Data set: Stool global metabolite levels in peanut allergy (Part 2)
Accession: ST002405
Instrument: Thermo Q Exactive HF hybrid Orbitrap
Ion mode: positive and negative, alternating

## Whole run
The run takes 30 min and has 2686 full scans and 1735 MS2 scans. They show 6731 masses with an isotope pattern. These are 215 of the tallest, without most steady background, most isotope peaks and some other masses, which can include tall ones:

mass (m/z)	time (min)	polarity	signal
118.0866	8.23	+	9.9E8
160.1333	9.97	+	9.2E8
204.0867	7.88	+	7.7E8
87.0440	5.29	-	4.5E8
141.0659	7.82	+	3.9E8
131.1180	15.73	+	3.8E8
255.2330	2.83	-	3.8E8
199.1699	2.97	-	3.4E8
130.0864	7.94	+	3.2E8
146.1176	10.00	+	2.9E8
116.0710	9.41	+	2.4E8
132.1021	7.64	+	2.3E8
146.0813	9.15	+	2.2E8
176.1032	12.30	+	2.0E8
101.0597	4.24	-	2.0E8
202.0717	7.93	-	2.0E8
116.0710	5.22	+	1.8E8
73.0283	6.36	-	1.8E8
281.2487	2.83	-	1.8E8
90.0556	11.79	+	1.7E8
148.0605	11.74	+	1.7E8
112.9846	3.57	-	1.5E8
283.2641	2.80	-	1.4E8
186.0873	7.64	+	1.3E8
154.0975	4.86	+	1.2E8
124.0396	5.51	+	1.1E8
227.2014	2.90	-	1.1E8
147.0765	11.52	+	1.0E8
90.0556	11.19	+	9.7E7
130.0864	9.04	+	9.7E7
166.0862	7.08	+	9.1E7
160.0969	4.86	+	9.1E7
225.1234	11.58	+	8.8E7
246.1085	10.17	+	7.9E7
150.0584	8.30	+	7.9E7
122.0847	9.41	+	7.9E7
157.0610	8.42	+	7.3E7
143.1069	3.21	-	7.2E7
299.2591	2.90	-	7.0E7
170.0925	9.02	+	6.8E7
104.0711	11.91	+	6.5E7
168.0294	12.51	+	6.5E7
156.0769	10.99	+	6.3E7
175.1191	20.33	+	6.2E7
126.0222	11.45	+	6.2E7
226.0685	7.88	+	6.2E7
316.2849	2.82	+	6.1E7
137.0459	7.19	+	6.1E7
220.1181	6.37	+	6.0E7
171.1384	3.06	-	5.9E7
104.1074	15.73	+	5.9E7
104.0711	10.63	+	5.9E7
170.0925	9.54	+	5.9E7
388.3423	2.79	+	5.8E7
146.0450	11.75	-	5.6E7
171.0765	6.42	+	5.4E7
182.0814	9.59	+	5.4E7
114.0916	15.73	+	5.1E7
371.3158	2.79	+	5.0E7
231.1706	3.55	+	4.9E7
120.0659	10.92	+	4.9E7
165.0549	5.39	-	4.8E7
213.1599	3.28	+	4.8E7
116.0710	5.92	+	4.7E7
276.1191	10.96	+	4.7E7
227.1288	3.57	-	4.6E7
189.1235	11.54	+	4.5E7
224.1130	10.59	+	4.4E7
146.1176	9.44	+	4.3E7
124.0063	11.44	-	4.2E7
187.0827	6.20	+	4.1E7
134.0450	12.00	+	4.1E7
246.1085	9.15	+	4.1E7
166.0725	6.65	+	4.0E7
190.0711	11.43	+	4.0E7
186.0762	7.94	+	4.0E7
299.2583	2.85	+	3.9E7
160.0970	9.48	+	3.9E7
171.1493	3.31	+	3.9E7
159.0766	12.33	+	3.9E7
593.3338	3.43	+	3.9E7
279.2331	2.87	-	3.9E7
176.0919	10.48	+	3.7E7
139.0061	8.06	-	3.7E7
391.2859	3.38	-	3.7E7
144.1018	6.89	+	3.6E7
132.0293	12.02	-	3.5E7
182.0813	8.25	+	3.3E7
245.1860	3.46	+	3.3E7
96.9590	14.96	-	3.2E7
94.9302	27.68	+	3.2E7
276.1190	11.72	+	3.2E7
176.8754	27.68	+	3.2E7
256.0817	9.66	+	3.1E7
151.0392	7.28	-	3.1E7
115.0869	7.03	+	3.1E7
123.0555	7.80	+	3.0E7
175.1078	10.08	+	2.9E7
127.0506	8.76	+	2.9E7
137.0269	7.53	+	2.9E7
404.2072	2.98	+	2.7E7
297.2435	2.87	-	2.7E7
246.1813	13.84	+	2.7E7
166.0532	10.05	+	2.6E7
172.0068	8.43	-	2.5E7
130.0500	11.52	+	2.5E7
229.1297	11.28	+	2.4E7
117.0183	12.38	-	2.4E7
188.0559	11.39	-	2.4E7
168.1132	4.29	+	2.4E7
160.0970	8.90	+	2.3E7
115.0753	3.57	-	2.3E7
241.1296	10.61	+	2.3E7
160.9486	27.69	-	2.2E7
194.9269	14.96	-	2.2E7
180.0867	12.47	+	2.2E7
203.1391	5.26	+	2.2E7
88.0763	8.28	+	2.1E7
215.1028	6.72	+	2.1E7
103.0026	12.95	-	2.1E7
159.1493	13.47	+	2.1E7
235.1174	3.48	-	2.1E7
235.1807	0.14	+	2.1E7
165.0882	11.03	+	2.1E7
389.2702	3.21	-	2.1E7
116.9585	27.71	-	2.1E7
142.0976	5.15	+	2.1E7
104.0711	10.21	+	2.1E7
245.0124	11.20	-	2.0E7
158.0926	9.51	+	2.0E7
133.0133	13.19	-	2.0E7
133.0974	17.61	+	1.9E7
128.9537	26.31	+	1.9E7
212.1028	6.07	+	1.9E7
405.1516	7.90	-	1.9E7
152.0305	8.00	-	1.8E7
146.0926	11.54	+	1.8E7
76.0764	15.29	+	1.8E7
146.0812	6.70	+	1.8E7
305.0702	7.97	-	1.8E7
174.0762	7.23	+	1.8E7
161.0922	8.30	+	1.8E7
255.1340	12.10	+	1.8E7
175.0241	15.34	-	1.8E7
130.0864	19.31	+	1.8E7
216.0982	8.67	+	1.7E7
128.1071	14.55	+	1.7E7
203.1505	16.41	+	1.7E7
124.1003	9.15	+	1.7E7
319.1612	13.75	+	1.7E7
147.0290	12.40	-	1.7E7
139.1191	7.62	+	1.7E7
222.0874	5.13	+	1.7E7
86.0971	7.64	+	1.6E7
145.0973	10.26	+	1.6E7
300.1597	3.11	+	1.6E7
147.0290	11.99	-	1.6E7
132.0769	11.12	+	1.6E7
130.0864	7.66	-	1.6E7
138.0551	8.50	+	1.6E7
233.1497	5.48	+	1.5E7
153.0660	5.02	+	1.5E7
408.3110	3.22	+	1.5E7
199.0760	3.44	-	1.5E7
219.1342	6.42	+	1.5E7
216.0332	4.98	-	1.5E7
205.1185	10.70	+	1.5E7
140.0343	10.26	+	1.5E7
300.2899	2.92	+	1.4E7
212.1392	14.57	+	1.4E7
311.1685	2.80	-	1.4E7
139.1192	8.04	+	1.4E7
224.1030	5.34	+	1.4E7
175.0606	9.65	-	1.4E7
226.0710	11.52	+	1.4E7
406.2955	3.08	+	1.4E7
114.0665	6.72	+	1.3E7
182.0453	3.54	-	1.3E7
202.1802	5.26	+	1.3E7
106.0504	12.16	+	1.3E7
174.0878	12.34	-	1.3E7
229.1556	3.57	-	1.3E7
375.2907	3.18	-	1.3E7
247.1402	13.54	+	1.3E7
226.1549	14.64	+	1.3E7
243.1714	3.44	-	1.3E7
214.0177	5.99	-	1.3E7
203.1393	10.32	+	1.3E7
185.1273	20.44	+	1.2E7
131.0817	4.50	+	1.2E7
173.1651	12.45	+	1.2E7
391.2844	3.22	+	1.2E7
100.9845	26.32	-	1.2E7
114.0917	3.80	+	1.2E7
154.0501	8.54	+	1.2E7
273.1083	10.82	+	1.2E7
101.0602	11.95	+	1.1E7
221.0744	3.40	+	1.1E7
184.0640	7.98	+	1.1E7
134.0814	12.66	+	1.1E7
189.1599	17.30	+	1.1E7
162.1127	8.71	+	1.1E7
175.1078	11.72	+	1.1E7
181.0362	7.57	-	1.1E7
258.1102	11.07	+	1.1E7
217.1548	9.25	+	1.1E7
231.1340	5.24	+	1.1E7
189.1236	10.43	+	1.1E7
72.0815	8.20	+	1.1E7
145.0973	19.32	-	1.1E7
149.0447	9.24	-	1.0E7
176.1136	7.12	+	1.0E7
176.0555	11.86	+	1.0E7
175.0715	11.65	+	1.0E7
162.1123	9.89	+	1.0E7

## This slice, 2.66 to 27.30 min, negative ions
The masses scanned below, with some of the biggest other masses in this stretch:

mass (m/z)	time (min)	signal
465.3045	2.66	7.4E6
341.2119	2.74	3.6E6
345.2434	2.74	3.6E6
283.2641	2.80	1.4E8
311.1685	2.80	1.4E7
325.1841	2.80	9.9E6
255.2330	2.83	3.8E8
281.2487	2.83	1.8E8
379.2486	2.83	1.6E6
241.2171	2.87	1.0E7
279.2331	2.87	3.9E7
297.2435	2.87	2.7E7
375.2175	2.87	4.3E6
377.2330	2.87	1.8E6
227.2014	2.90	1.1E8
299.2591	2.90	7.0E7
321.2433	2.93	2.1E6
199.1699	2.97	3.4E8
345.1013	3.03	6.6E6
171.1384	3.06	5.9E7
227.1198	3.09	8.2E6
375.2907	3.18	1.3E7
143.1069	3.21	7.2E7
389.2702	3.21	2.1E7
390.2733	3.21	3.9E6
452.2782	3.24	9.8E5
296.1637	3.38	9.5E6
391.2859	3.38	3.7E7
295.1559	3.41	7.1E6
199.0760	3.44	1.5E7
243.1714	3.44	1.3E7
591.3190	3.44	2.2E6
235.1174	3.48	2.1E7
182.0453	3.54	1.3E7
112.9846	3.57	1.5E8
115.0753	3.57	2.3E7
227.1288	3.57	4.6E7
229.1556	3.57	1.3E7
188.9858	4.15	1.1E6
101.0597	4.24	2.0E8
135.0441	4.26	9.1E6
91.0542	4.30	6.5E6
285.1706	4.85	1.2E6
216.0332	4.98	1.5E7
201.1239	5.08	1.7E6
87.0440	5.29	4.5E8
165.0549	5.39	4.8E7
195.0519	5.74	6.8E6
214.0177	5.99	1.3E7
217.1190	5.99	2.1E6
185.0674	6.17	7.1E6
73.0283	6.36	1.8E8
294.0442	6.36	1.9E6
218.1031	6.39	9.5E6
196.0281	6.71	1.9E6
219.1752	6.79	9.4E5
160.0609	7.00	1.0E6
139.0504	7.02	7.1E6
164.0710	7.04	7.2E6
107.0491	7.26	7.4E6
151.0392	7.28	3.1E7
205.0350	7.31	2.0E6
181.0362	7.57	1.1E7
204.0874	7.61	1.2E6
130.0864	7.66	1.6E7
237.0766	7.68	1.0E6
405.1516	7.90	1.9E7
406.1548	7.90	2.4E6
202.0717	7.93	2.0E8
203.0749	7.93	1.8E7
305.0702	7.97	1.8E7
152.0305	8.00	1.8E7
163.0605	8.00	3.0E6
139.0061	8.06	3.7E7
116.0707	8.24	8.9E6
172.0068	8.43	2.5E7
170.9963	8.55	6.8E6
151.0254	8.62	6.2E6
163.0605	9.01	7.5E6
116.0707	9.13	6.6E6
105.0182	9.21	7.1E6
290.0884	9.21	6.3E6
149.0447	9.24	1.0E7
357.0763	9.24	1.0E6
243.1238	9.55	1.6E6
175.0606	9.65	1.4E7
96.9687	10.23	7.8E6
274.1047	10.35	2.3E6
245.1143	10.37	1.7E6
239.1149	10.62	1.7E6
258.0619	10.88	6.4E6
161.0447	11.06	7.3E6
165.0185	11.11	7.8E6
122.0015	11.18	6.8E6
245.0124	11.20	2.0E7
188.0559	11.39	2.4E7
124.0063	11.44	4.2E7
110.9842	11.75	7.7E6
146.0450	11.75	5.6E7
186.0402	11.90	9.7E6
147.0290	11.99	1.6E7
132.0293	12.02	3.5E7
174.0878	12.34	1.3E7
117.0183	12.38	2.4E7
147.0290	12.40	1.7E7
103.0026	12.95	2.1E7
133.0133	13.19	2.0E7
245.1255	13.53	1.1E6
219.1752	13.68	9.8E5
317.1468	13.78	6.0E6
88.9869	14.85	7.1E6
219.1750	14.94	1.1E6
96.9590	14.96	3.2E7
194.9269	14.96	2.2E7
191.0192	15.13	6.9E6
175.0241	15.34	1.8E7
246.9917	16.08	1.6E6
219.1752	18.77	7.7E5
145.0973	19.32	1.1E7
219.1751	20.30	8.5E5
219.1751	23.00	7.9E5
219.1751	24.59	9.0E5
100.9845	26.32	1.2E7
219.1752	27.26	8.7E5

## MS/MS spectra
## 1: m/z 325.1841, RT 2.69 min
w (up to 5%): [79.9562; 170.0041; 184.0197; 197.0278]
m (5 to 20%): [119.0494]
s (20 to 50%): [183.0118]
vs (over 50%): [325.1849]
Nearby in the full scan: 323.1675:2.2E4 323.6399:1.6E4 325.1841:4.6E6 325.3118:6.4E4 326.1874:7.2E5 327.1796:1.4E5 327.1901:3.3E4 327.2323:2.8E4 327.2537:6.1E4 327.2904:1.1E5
Ion C18H29O3S-, likely [M-H]- of C18H30O3S; structure open. Likely class: Benzene and substituted derivatives.
Annotated peaks: 183.0118 C8H7O3S- (loss of C10H22); 197.0278 C9H9O3S- (loss of C9H20); 325.1849 C18H29O3S- (precursor)
Chance of each structure for C18H30O3S [M-H]-: 4-dodecan-3-ylbenzenesulfonic acid, CCCCCCCCCC(CC)c1ccc(S(=O)(=O)O)cc1 (14%); 2-dodecan-3-ylbenzenesulfonic acid, CCCCCCCCCC(CC)c1ccccc1S(=O)(=O)O (5%); 4-dodecan-2-ylbenzenesulfonic acid, CCCCCCCCCCC(C)c1ccc(S(=O)(=O)O)cc1 (5%); not listed (76%)

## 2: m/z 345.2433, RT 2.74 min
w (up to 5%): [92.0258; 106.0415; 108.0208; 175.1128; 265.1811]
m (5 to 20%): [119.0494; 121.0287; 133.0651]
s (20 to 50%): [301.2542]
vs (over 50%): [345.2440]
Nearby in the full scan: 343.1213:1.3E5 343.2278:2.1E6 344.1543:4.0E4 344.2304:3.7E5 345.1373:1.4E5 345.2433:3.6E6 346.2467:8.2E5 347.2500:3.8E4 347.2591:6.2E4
Putatively Ginkgolic acid (C22H34O3, [M-H]-): CCCCCCC=CCCCCCCCc1cccc(O)c1C(=O)O Chain, branch and double-bond positions are not determined. Class: Benzenoids / Benzene and substituted derivatives.
Annotated peaks: 175.1128 C12H15O- (loss of C10H18O2); 301.2542 C21H33O- (loss of CO2); 345.2440 C22H33O3- (precursor)

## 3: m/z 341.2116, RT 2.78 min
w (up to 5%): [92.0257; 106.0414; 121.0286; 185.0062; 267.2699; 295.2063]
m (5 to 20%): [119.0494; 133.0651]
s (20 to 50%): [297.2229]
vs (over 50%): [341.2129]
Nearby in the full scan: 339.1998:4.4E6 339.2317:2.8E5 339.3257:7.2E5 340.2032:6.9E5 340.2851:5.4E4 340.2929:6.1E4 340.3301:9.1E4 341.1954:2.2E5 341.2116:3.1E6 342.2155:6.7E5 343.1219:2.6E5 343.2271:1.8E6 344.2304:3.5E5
Putatively 2-Hydroxy-6-[(8Z,11Z)-8,11,14-pentadecatrien-1-yl]benzoic acid (C22H30O3, [M-H]-): C=CCC=CCC=CCCCCCCCc1cccc(O)c1C(=O)O The spectrum does not place double bonds or branches.
Annotated peaks: 295.2063 C21H27O- (loss of CH2O2); 297.2229 C21H29O- (loss of CO2); 341.2129 C22H29O3- (precursor)

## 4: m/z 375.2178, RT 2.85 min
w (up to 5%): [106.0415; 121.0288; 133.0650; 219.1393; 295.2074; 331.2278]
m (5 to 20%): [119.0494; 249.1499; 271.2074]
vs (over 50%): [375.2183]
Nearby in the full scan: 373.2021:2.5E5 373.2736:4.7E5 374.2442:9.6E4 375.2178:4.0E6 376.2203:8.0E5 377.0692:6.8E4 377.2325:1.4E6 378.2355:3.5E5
Ion C22H31O5-, likely [M-H]- of C22H32O5; structure open.
Annotated peaks: 121.0288 C7H5O2-; 219.1393 C14H19O2- (loss of C8H12O3); 249.1499 C15H21O3- (loss of C7H10O2); 271.2074 C19H27O- (loss of C3H4O4); 295.2074 C21H27O- (loss of CH4O4); 331.2278 C21H31O3- (loss of CO2); 375.2183 C22H31O5- (precursor)

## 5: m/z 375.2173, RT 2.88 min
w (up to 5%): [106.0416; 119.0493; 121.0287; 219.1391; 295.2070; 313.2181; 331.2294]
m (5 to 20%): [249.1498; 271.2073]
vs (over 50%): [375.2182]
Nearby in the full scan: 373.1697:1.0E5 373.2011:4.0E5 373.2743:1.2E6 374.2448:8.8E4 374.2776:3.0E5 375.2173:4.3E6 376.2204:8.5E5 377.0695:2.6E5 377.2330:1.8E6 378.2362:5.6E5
Ion C22H31O5-, likely [M-H]- of C22H32O5; structure open.
Annotated peaks: 219.1391 C14H19O2- (loss of C8H12O3); 249.1498 C15H21O3- (loss of C7H10O2); 271.2073 C19H27O- (loss of C3H4O4); 295.2070 C21H27O- (loss of CH4O4); 313.2181 C21H29O2- (loss of CH2O3); 331.2294 C21H31O3- (loss of CO2); 375.2182 C22H31O5- (precursor)

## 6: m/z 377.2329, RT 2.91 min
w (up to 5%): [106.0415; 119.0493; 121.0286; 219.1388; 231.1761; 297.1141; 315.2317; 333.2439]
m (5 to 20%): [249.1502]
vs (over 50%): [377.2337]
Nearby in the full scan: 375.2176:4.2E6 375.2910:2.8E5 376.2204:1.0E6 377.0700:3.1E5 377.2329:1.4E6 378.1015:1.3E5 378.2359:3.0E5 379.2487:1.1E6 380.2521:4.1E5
Tentative composition C22H33O5-.

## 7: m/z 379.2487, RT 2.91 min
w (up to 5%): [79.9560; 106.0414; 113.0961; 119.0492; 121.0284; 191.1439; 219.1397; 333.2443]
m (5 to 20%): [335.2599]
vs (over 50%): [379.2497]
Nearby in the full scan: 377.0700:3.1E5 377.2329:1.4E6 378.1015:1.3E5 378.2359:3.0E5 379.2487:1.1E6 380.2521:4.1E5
The ion is C22H35O5-.
Annotated peaks: 191.1439 C13H19O- (loss of C9H16O4); 219.1397 C14H19O2- (loss of C8H16O3); 333.2443 C21H33O3- (loss of CH2O2); 335.2599 C21H35O3- (loss of CO2); 379.2497 C22H35O5- (precursor)

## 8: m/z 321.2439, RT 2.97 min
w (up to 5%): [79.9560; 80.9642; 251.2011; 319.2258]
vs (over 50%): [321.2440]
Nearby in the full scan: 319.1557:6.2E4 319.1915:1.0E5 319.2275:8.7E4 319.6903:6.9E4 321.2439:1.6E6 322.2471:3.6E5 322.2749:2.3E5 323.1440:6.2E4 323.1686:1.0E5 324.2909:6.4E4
Tentative composition C20H33O3-.

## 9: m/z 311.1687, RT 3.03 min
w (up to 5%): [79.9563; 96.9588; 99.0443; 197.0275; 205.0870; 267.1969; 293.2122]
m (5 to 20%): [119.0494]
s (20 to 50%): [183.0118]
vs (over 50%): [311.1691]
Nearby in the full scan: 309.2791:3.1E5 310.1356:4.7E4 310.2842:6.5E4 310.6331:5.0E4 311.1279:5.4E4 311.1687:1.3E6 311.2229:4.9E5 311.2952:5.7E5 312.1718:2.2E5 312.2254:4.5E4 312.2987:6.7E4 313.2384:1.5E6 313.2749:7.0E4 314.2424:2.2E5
Tentative composition C17H27O3S-. This spectrum alone may not be enough to confirm it.
Annotated peaks: 183.0118 C8H7O3S- (loss of C9H20); 197.0275 C9H9O3S- (loss of C8H18); 205.0870 C12H13O3-; 267.1969 C16H27O3- (loss of CS); 311.1691 C17H27O3S- (precursor)
Chance of each structure for C17H28O3S [M-H]-: 4-undecan-2-ylbenzenesulfonic acid, CCCCCCCCCC(C)c1ccc(S(=O)(=O)O)cc1 (13%); 4-undecan-3-ylbenzenesulfonic acid, CCCCCCCCC(CC)c1ccc(S(=O)(=O)O)cc1 (3%); C11-LAS, CCCCCCC(CCCC)c1ccc(S(=O)(=O)O)cc1 (3%); not listed (81%)

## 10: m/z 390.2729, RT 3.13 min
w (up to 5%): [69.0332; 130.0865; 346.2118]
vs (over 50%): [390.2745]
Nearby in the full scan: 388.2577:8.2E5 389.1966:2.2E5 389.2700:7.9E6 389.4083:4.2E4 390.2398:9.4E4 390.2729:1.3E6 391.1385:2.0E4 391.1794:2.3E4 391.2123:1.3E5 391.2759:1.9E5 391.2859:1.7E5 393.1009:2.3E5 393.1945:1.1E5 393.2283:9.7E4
Tentative composition C24H37O4-. What was isolated is the M+1 isotope of that ion.

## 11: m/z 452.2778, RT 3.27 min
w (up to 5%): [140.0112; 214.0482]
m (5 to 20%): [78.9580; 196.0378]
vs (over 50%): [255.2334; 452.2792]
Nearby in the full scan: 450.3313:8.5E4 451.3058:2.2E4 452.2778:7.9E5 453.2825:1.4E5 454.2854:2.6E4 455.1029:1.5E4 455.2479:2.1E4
Fragments are those of a lysophosphatidylethanolamine. Mass fits LPE 16:0, C21H44NO7P, as [M-H]-.
Annotated peaks: 196.0378 C5H11NO5P-; 255.2334 C16H31O2- (loss of C5H12NO5P); 452.2792 C21H43NO7P- (precursor)

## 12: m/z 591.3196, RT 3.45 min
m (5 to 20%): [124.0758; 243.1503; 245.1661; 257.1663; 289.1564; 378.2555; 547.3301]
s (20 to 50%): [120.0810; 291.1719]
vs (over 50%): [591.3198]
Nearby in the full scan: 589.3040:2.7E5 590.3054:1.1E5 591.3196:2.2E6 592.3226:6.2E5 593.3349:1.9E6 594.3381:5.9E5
Ion C33H43N4O6-, likely [M-H]- of C33H44N4O6; structure open. Likely class: Tetrapyrroles and derivatives.
Annotated peaks: 124.0758 C5H8N4-•; 243.1503 C15H19N2O-; 245.1661 C15H21N2O-; 257.1663 C16H21N2O-; 289.1564 C16H21N2O3-; 291.1719 C16H23N2O3-; 378.2555 C24H32N3O-; 547.3301 C32H43N4O4- (loss of CO2); 591.3198 C33H43N4O6- (precursor)
Chance of each structure for C33H44N4O6 [M-H]-: Urobilinogen, CCC1=C(C)C(Cc2[nH]c(Cc3[nH]c(CC4NC(=O)C(C)=C4CC)c(C)c3CCC(=O)O)c(CCC(=O)O)c2C)NC1=O (42%); not listed (58%)

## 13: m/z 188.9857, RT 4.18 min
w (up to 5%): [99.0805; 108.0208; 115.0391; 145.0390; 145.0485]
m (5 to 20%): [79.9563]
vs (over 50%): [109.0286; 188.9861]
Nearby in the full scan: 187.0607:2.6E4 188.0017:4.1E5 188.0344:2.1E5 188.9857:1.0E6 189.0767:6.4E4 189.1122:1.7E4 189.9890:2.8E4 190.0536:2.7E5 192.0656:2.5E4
Tentative composition C6H5O5S-. This spectrum alone may not be enough to confirm it.

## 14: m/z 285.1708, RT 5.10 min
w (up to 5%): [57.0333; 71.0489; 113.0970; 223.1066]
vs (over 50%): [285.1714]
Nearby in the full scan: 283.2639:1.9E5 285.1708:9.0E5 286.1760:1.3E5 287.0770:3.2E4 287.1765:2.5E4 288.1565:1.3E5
Tentative composition C15H25O5-.

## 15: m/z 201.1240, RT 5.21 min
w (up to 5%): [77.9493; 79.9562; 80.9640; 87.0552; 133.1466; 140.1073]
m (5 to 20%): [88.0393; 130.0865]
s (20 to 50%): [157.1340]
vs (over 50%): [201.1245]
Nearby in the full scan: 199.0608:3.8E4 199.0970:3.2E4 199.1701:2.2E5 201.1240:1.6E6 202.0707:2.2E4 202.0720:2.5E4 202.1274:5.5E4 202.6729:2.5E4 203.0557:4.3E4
Likely Ala-Leu, CC(C)CC(NC(=O)C(C)N)C(=O)O or a close isomer (C9H18N2O3, [M-H]-). Likely class: Carboxylic acids and derivatives. A better scan would help confirm this.
Annotated peaks: 157.1340 C8H17N2O- (loss of CO2); 201.1245 C9H17N2O3- (precursor)

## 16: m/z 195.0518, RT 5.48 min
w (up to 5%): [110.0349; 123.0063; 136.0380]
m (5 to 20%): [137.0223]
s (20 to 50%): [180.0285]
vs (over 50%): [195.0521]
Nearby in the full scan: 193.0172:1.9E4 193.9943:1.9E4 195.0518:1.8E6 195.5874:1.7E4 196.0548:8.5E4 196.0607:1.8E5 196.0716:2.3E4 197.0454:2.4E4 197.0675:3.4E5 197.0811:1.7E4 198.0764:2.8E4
1,7-dimethyluric acid, C7H8N4O3, [M-H]-, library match (level 2). SMILES Cn1c(=O)[nH]c2[nH]c(=O)n(C)c2c1=O.
Annotated peaks: 180.0285 C6H4N4O3-•; 195.0521 C7H7N4O3- (precursor)

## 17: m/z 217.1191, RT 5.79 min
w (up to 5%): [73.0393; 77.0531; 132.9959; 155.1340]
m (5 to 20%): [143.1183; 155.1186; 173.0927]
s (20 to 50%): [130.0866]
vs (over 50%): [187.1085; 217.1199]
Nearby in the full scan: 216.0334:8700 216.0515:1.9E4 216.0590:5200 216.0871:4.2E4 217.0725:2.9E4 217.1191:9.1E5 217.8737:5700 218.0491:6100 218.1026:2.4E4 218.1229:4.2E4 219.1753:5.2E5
Ion C9H17N2O4-, likely [M-H]- of C9H18N2O4; structure open. A better scan would help confirm this.
Annotated peaks: 143.1183 C7H15N2O- (loss of C2H2O3); 155.1186 C8H15N2O- (loss of CH2O3); 173.0927 C7H13N2O3- (loss of C2H4O); 187.1085 C8H15N2O3- (loss of CH2O); 217.1199 C9H17N2O4- (precursor)
Chance of each structure for C9H18N2O4 [M-H]-: Leu-Ser, CC(C)CC(N)C(=O)NC(CO)C(=O)O (14%); isoleucylserine, CCC(C)C(N)C(=O)NC(CO)C(=O)O (10%); not listed (76%)

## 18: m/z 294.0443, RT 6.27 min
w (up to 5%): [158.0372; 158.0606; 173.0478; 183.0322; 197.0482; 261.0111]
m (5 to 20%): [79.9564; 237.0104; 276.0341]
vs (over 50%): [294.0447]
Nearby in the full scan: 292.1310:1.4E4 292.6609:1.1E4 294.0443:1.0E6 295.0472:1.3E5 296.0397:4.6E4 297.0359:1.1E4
Ion C13H12NO5S-, likely [M-H]- of C13H13NO5S; structure open. Likely class: Naphthalenes.
Annotated peaks: 158.0372 C10H6O2-•; 158.0606 C10H8NO- (loss of C3H4O4S); 173.0478 C10H7NO2-•; 197.0482 C12H7NO2-•; 237.0104 C10H7NO4S-•; 261.0111 C12H7NO4S-•; 276.0341 C13H10NO4S- (loss of H2O); 294.0447 C13H12NO5S- (precursor)

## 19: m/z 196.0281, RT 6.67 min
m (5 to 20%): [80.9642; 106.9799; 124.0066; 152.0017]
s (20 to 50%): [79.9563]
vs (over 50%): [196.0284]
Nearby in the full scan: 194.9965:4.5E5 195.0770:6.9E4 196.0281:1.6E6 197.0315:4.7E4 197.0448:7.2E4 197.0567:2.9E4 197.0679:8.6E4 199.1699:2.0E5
Ion C5H10NO5S-, likely [M-H]- of C5H11NO5S; structure open.

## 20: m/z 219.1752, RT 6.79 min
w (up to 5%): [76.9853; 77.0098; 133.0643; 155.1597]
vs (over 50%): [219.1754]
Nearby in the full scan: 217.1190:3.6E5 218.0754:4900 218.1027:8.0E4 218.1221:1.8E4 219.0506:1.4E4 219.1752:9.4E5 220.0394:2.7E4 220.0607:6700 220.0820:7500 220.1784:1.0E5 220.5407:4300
Tentative composition C15H23O-. A better scan would help confirm this.

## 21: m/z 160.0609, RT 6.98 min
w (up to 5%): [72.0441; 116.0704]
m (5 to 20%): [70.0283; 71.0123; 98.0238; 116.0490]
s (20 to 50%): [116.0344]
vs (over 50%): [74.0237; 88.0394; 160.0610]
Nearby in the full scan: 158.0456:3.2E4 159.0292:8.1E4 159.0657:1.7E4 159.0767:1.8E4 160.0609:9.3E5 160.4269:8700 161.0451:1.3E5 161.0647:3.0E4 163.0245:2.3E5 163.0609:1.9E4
The ion is C6H10NO4-. A better scan would help confirm this.

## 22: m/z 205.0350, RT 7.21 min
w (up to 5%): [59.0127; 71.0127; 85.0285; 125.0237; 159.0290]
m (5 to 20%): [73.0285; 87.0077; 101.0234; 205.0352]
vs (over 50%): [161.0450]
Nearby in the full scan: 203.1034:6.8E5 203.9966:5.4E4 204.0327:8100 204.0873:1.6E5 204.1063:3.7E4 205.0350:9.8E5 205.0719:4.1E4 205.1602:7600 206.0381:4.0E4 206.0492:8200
Tentative composition C7H9O7-. This spectrum alone may not be enough to confirm it.
Annotated peaks: 161.0450 C6H9O5- (loss of CO2); 205.0352 C7H9O7- (precursor)

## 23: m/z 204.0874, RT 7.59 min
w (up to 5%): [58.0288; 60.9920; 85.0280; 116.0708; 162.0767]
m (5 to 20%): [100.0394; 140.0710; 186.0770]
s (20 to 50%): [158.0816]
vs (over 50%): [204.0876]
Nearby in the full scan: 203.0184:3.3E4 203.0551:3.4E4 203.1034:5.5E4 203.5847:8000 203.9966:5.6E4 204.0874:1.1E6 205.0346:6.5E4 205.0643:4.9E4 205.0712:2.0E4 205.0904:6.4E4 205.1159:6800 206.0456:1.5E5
The ion is C8H14NO5-. A better scan would help confirm this.
Annotated peaks: 140.0710 C7H10NO2- (loss of CH2O2 + H2O); 158.0816 C7H12NO3- (loss of CH2O2); 162.0767 C6H12NO4- (loss of C2H2O); 186.0770 C8H12NO4- (loss of H2O); 204.0876 C8H14NO5- (precursor)

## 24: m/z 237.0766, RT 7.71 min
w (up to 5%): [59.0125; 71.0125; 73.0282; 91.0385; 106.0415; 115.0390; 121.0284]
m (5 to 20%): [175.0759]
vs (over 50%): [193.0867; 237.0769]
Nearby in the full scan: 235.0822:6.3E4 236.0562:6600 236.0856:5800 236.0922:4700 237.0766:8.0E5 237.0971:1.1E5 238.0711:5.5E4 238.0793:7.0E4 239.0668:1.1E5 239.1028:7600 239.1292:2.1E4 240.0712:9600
Ion C12H13O5-, likely [M-H]- of C12H14O5; structure open.
Annotated peaks: 175.0759 C11H11O2- (loss of CH2O3); 193.0867 C11H13O3- (loss of CO2); 237.0769 C12H13O5- (precursor)

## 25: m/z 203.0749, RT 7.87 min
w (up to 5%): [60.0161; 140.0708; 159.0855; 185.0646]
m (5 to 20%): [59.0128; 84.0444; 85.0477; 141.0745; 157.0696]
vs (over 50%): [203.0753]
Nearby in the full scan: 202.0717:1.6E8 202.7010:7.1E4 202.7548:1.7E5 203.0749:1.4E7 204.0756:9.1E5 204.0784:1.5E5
Losses from the precursor: H2O to 185.0646, CO2 to 159.0855, CH2O2 to 157.0696. No confident formula. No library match.

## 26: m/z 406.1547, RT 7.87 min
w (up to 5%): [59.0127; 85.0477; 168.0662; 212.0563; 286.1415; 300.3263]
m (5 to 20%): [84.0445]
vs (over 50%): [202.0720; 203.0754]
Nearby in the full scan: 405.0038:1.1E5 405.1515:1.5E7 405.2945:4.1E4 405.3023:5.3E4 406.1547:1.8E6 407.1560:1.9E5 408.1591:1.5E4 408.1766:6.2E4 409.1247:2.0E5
The ion is C16H25N2O10-. What was isolated is the M+1 isotope of that ion.

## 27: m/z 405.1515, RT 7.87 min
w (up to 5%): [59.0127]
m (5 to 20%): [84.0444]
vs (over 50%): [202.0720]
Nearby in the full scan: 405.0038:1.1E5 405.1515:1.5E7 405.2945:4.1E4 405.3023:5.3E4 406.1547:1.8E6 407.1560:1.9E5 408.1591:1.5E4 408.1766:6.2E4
The ion is C16H25N2O10-.
Annotated peaks: 202.0720 C8H12NO5-

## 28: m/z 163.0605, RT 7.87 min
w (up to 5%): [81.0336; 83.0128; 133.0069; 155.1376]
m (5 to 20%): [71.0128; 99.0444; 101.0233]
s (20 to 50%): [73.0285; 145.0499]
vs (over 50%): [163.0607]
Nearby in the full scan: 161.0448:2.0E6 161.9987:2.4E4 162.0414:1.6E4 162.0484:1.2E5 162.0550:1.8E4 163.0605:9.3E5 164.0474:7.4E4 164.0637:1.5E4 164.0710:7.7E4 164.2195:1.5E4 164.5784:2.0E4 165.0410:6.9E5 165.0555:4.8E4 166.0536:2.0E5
Tentative composition C6H11O5-. A better scan would help confirm this.

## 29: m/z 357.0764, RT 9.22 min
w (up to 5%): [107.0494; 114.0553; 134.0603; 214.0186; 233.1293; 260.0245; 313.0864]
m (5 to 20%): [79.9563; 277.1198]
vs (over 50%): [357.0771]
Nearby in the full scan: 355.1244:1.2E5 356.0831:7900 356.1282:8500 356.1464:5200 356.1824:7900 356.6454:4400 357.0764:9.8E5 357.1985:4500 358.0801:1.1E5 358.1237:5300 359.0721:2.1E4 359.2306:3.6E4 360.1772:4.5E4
Ion C14H17N2O7S-, likely [M-H]- of C14H18N2O7S; structure open.

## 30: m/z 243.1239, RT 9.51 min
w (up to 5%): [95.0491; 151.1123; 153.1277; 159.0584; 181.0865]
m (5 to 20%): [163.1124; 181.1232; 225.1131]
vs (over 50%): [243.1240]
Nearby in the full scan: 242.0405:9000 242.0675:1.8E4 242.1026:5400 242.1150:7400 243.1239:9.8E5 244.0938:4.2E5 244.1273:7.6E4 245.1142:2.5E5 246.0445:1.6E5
Ion C12H19O5-, likely [M-H]- of C12H20O5; structure open.
Annotated peaks: 151.1123 C10H15O- (loss of C2H4O4); 163.1124 C11H15O- (loss of CH4O4); 181.0865 C10H13O3- (loss of C2H6O2); 181.1232 C11H17O2- (loss of CH2O3); 225.1131 C12H17O4- (loss of H2O); 243.1240 C12H19O5- (precursor)

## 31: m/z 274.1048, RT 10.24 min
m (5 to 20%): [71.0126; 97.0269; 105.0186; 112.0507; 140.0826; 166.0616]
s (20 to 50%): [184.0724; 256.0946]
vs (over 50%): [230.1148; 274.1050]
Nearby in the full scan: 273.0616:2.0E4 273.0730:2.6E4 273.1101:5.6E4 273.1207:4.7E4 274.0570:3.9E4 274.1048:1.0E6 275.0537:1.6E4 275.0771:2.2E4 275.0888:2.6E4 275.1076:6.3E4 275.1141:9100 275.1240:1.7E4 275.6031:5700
Ion C10H16N3O6-, likely [M-H]- of C10H17N3O6; structure open.
Annotated peaks: 140.0826 C6H10N3O- (loss of C4H6O5); 166.0616 C7H8N3O2- (loss of C3H8O4); 184.0724 C7H10N3O3- (loss of C3H6O3); 230.1148 C9H16N3O4- (loss of CO2); 256.0946 C10H14N3O5- (loss of H2O); 274.1050 C10H16N3O6- (precursor)

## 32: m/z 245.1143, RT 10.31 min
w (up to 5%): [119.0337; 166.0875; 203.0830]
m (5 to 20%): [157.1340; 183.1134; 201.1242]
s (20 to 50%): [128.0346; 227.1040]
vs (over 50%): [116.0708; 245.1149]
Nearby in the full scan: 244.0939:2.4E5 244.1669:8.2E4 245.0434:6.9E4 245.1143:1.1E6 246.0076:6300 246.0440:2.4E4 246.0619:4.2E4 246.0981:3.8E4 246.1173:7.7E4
Level 2: Val-Glu | C10H18N2O5 | [M-H]- | CC(C)C(N)C(=O)NC(CCC(=O)O)C(=O)O. Compound class: Organic acids and derivatives / Carboxylic acids and derivatives.
Annotated peaks: 128.0346 C5H6NO3- (loss of C5H11NO2); 157.1340 C8H17N2O- (loss of C2O4); 183.1134 C9H15N2O2- (loss of CH2O3); 201.1242 C9H17N2O3- (loss of CO2); 227.1040 C10H15N2O4- (loss of H2O); 245.1149 C10H17N2O5- (precursor)

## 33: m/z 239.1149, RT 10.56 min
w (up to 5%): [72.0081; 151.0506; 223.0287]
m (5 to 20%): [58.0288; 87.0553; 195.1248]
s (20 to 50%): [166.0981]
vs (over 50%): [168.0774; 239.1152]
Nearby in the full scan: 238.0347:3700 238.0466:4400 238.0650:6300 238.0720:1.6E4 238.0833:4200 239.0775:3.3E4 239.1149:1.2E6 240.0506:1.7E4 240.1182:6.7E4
Neutral formula C10H16N4O3 ([M-H]-); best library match Anserine, SMILES Cn1cncc1CC(N=C(O)CCN)C(=O)O.
Annotated peaks: 166.0981 C8H12N3O- (loss of C2H3NO2); 168.0774 C7H10N3O2- (loss of C3H5NO); 195.1248 C9H15N4O- (loss of CO2); 239.1152 C10H15N4O3- (precursor)

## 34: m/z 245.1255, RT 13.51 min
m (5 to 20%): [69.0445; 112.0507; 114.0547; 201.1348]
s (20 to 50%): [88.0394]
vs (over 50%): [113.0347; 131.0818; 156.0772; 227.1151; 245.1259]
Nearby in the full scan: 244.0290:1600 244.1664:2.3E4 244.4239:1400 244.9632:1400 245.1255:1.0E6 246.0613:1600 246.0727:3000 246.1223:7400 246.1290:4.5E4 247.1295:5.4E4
Losses from the precursor: H2O to 227.1151, CO2 to 201.1348. No confident formula. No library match.

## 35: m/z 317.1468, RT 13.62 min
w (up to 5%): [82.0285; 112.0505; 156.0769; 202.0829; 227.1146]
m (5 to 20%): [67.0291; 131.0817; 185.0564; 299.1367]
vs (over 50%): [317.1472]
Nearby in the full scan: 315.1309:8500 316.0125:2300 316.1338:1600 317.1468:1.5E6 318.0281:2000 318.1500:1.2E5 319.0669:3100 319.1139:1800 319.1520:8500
The ion is C12H21N4O6-. Likely class: Carboxylic acids and derivatives.
Annotated peaks: 185.0564 C7H9N2O4- (loss of C5H12N2O2); 202.0829 C7H12N3O4- (loss of C5H9NO2); 227.1146 C9H15N4O3- (loss of C3H6O3); 299.1367 C12H19N4O5- (loss of H2O); 317.1472 C12H21N4O6- (precursor)

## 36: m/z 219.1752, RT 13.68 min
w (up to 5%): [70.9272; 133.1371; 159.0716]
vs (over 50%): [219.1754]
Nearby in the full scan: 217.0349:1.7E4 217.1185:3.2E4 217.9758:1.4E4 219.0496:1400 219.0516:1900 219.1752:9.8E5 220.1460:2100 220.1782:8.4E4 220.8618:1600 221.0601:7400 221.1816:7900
Tentative composition C15H23O-.

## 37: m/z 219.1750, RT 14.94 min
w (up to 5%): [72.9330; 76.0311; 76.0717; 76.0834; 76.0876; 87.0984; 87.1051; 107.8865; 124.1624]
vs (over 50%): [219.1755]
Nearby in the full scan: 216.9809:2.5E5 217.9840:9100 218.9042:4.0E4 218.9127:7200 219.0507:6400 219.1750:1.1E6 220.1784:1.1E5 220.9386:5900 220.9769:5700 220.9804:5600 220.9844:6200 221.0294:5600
Tentative composition C15H23O-. A better scan would help confirm this.

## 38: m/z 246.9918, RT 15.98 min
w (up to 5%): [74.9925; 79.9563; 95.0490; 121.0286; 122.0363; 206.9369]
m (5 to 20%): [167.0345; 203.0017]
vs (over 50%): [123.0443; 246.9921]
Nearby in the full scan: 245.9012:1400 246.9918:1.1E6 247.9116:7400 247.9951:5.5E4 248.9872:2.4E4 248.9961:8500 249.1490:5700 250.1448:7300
Tentative composition C8H7O7S-. This spectrum alone may not be enough to confirm it.

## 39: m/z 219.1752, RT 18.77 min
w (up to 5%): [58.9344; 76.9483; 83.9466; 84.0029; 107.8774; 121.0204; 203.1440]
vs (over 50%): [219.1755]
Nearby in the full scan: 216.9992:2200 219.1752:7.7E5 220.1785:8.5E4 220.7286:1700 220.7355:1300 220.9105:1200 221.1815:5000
Tentative composition C15H23O-.

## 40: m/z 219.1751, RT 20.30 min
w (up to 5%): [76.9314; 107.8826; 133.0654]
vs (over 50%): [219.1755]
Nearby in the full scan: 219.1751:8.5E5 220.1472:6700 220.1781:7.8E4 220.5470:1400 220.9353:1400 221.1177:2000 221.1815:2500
Tentative composition C15H23O-.

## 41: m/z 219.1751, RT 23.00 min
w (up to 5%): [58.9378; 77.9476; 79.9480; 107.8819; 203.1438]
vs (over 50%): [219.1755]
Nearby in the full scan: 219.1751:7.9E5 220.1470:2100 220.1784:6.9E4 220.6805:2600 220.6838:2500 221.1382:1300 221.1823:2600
Tentative composition C15H23O-.

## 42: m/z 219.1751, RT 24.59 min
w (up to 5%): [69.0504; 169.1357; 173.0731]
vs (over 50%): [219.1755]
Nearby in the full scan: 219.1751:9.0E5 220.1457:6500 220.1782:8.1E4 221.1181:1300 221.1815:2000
Tentative composition C15H23O-.

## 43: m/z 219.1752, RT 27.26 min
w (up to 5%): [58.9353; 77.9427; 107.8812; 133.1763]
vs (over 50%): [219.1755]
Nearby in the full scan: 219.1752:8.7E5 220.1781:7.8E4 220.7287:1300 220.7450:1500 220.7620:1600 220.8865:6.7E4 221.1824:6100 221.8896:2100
Tentative composition C15H23O-.

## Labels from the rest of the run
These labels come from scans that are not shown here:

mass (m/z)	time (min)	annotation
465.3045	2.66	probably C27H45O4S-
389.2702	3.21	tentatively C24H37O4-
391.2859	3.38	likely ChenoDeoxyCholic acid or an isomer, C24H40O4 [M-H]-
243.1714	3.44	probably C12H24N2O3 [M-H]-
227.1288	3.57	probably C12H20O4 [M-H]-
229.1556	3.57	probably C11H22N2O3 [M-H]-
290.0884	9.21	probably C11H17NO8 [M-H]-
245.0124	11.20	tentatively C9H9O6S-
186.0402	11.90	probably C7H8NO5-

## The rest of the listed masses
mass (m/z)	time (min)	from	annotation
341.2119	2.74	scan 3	putatively 2-Hydroxy-6-[(8Z,11Z)-8,11,14-pentadecatrien-1-yl]benzoic acid or an isomer, C22H30O3 [M-H]-
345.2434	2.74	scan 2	putatively Ginkgolic acid or an isomer, C22H34O3 [M-H]-
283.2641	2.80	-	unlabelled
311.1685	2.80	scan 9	tentatively C17H27O3S-
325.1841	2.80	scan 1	probably C18H30O3S [M-H]-
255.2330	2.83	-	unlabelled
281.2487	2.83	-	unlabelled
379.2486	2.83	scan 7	C22H35O5-
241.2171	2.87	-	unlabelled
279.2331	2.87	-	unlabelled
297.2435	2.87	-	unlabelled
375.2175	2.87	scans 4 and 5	probably C22H32O5 [M-H]-
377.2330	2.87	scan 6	tentatively C22H33O5-
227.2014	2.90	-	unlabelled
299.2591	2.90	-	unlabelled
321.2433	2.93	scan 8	tentatively C20H33O3-
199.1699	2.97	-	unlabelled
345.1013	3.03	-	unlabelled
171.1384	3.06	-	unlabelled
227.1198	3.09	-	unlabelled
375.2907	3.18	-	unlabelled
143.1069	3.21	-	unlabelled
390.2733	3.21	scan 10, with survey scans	probably an isotope peak of 389.2702
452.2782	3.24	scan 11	LPE 16:0, C21H44NO7P [M-H]-
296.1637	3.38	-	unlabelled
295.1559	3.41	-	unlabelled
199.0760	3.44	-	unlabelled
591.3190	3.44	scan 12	probably C33H44N4O6 [M-H]-
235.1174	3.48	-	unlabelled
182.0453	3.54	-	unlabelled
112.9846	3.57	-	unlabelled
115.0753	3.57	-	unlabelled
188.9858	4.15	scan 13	tentatively C6H5O5S-
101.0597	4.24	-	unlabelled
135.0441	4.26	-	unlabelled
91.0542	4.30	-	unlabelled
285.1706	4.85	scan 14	tentatively C15H25O5-
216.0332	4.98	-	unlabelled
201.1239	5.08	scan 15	likely Ala-Leu or an isomer, C9H18N2O3 [M-H]-
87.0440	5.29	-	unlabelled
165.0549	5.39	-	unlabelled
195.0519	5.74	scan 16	putatively 1,7-dimethyluric acid, C7H8N4O3 [M-H]-
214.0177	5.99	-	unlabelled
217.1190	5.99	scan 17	probably C9H18N2O4 [M-H]-
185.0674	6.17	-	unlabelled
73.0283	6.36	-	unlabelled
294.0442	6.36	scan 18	probably C13H13NO5S [M-H]-
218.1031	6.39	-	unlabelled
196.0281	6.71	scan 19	probably C5H11NO5S [M-H]-
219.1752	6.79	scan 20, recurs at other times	tentatively C15H23O- (perhaps background, or a peak's tail)
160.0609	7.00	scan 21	probably C6H10NO4-
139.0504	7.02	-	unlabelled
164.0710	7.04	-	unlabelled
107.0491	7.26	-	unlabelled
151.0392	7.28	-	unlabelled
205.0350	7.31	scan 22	tentatively C7H9O7-
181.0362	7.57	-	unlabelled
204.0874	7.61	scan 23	probably C8H14NO5-
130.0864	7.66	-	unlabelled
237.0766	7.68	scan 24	probably C12H14O5 [M-H]-
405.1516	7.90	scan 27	C16H25N2O10-
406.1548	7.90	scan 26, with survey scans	probably an isotope peak of 405.1516
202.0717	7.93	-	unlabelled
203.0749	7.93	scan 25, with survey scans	probably an isotope peak of 202.0717
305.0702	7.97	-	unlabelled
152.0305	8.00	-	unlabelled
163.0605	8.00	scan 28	tentatively C6H11O5-
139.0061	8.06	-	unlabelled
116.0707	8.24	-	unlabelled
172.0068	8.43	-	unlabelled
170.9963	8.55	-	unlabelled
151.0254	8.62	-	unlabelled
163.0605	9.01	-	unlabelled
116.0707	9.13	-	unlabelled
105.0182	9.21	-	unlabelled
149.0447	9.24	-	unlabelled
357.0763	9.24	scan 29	probably C14H18N2O7S [M-H]-
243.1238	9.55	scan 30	probably C12H20O5 [M-H]-
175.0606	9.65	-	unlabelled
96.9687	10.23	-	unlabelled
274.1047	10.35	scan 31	probably C10H17N3O6 [M-H]-
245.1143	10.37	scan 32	putatively Val-Glu, C10H18N2O5 [M-H]-
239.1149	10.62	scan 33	putatively Anserine, C10H16N4O3 [M-H]-
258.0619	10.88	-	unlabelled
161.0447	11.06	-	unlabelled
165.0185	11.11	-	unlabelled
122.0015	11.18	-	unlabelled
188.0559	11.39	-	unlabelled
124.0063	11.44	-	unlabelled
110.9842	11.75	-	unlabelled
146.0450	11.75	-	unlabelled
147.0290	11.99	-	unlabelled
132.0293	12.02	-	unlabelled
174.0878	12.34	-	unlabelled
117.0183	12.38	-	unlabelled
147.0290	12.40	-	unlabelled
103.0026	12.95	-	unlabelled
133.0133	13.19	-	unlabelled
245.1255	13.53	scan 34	unlabelled
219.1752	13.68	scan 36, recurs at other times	tentatively C15H23O- (perhaps background, or a peak's tail)
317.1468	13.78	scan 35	C12H21N4O6-
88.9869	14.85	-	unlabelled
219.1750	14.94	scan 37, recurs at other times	tentatively C15H23O- (perhaps background, or a peak's tail)
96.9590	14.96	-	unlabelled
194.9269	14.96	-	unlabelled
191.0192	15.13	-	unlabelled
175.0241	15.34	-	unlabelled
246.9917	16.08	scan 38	tentatively C8H7O7S-
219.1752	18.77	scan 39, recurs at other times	tentatively C15H23O- (perhaps background, or a peak's tail)
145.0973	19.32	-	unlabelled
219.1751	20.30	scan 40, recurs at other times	tentatively C15H23O- (perhaps background, or a peak's tail)
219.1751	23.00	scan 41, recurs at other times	tentatively C15H23O- (perhaps background, or a peak's tail)
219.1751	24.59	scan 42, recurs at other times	tentatively C15H23O- (perhaps background, or a peak's tail)
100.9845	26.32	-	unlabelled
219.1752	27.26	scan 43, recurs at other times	tentatively C15H23O- (perhaps background, or a peak's tail)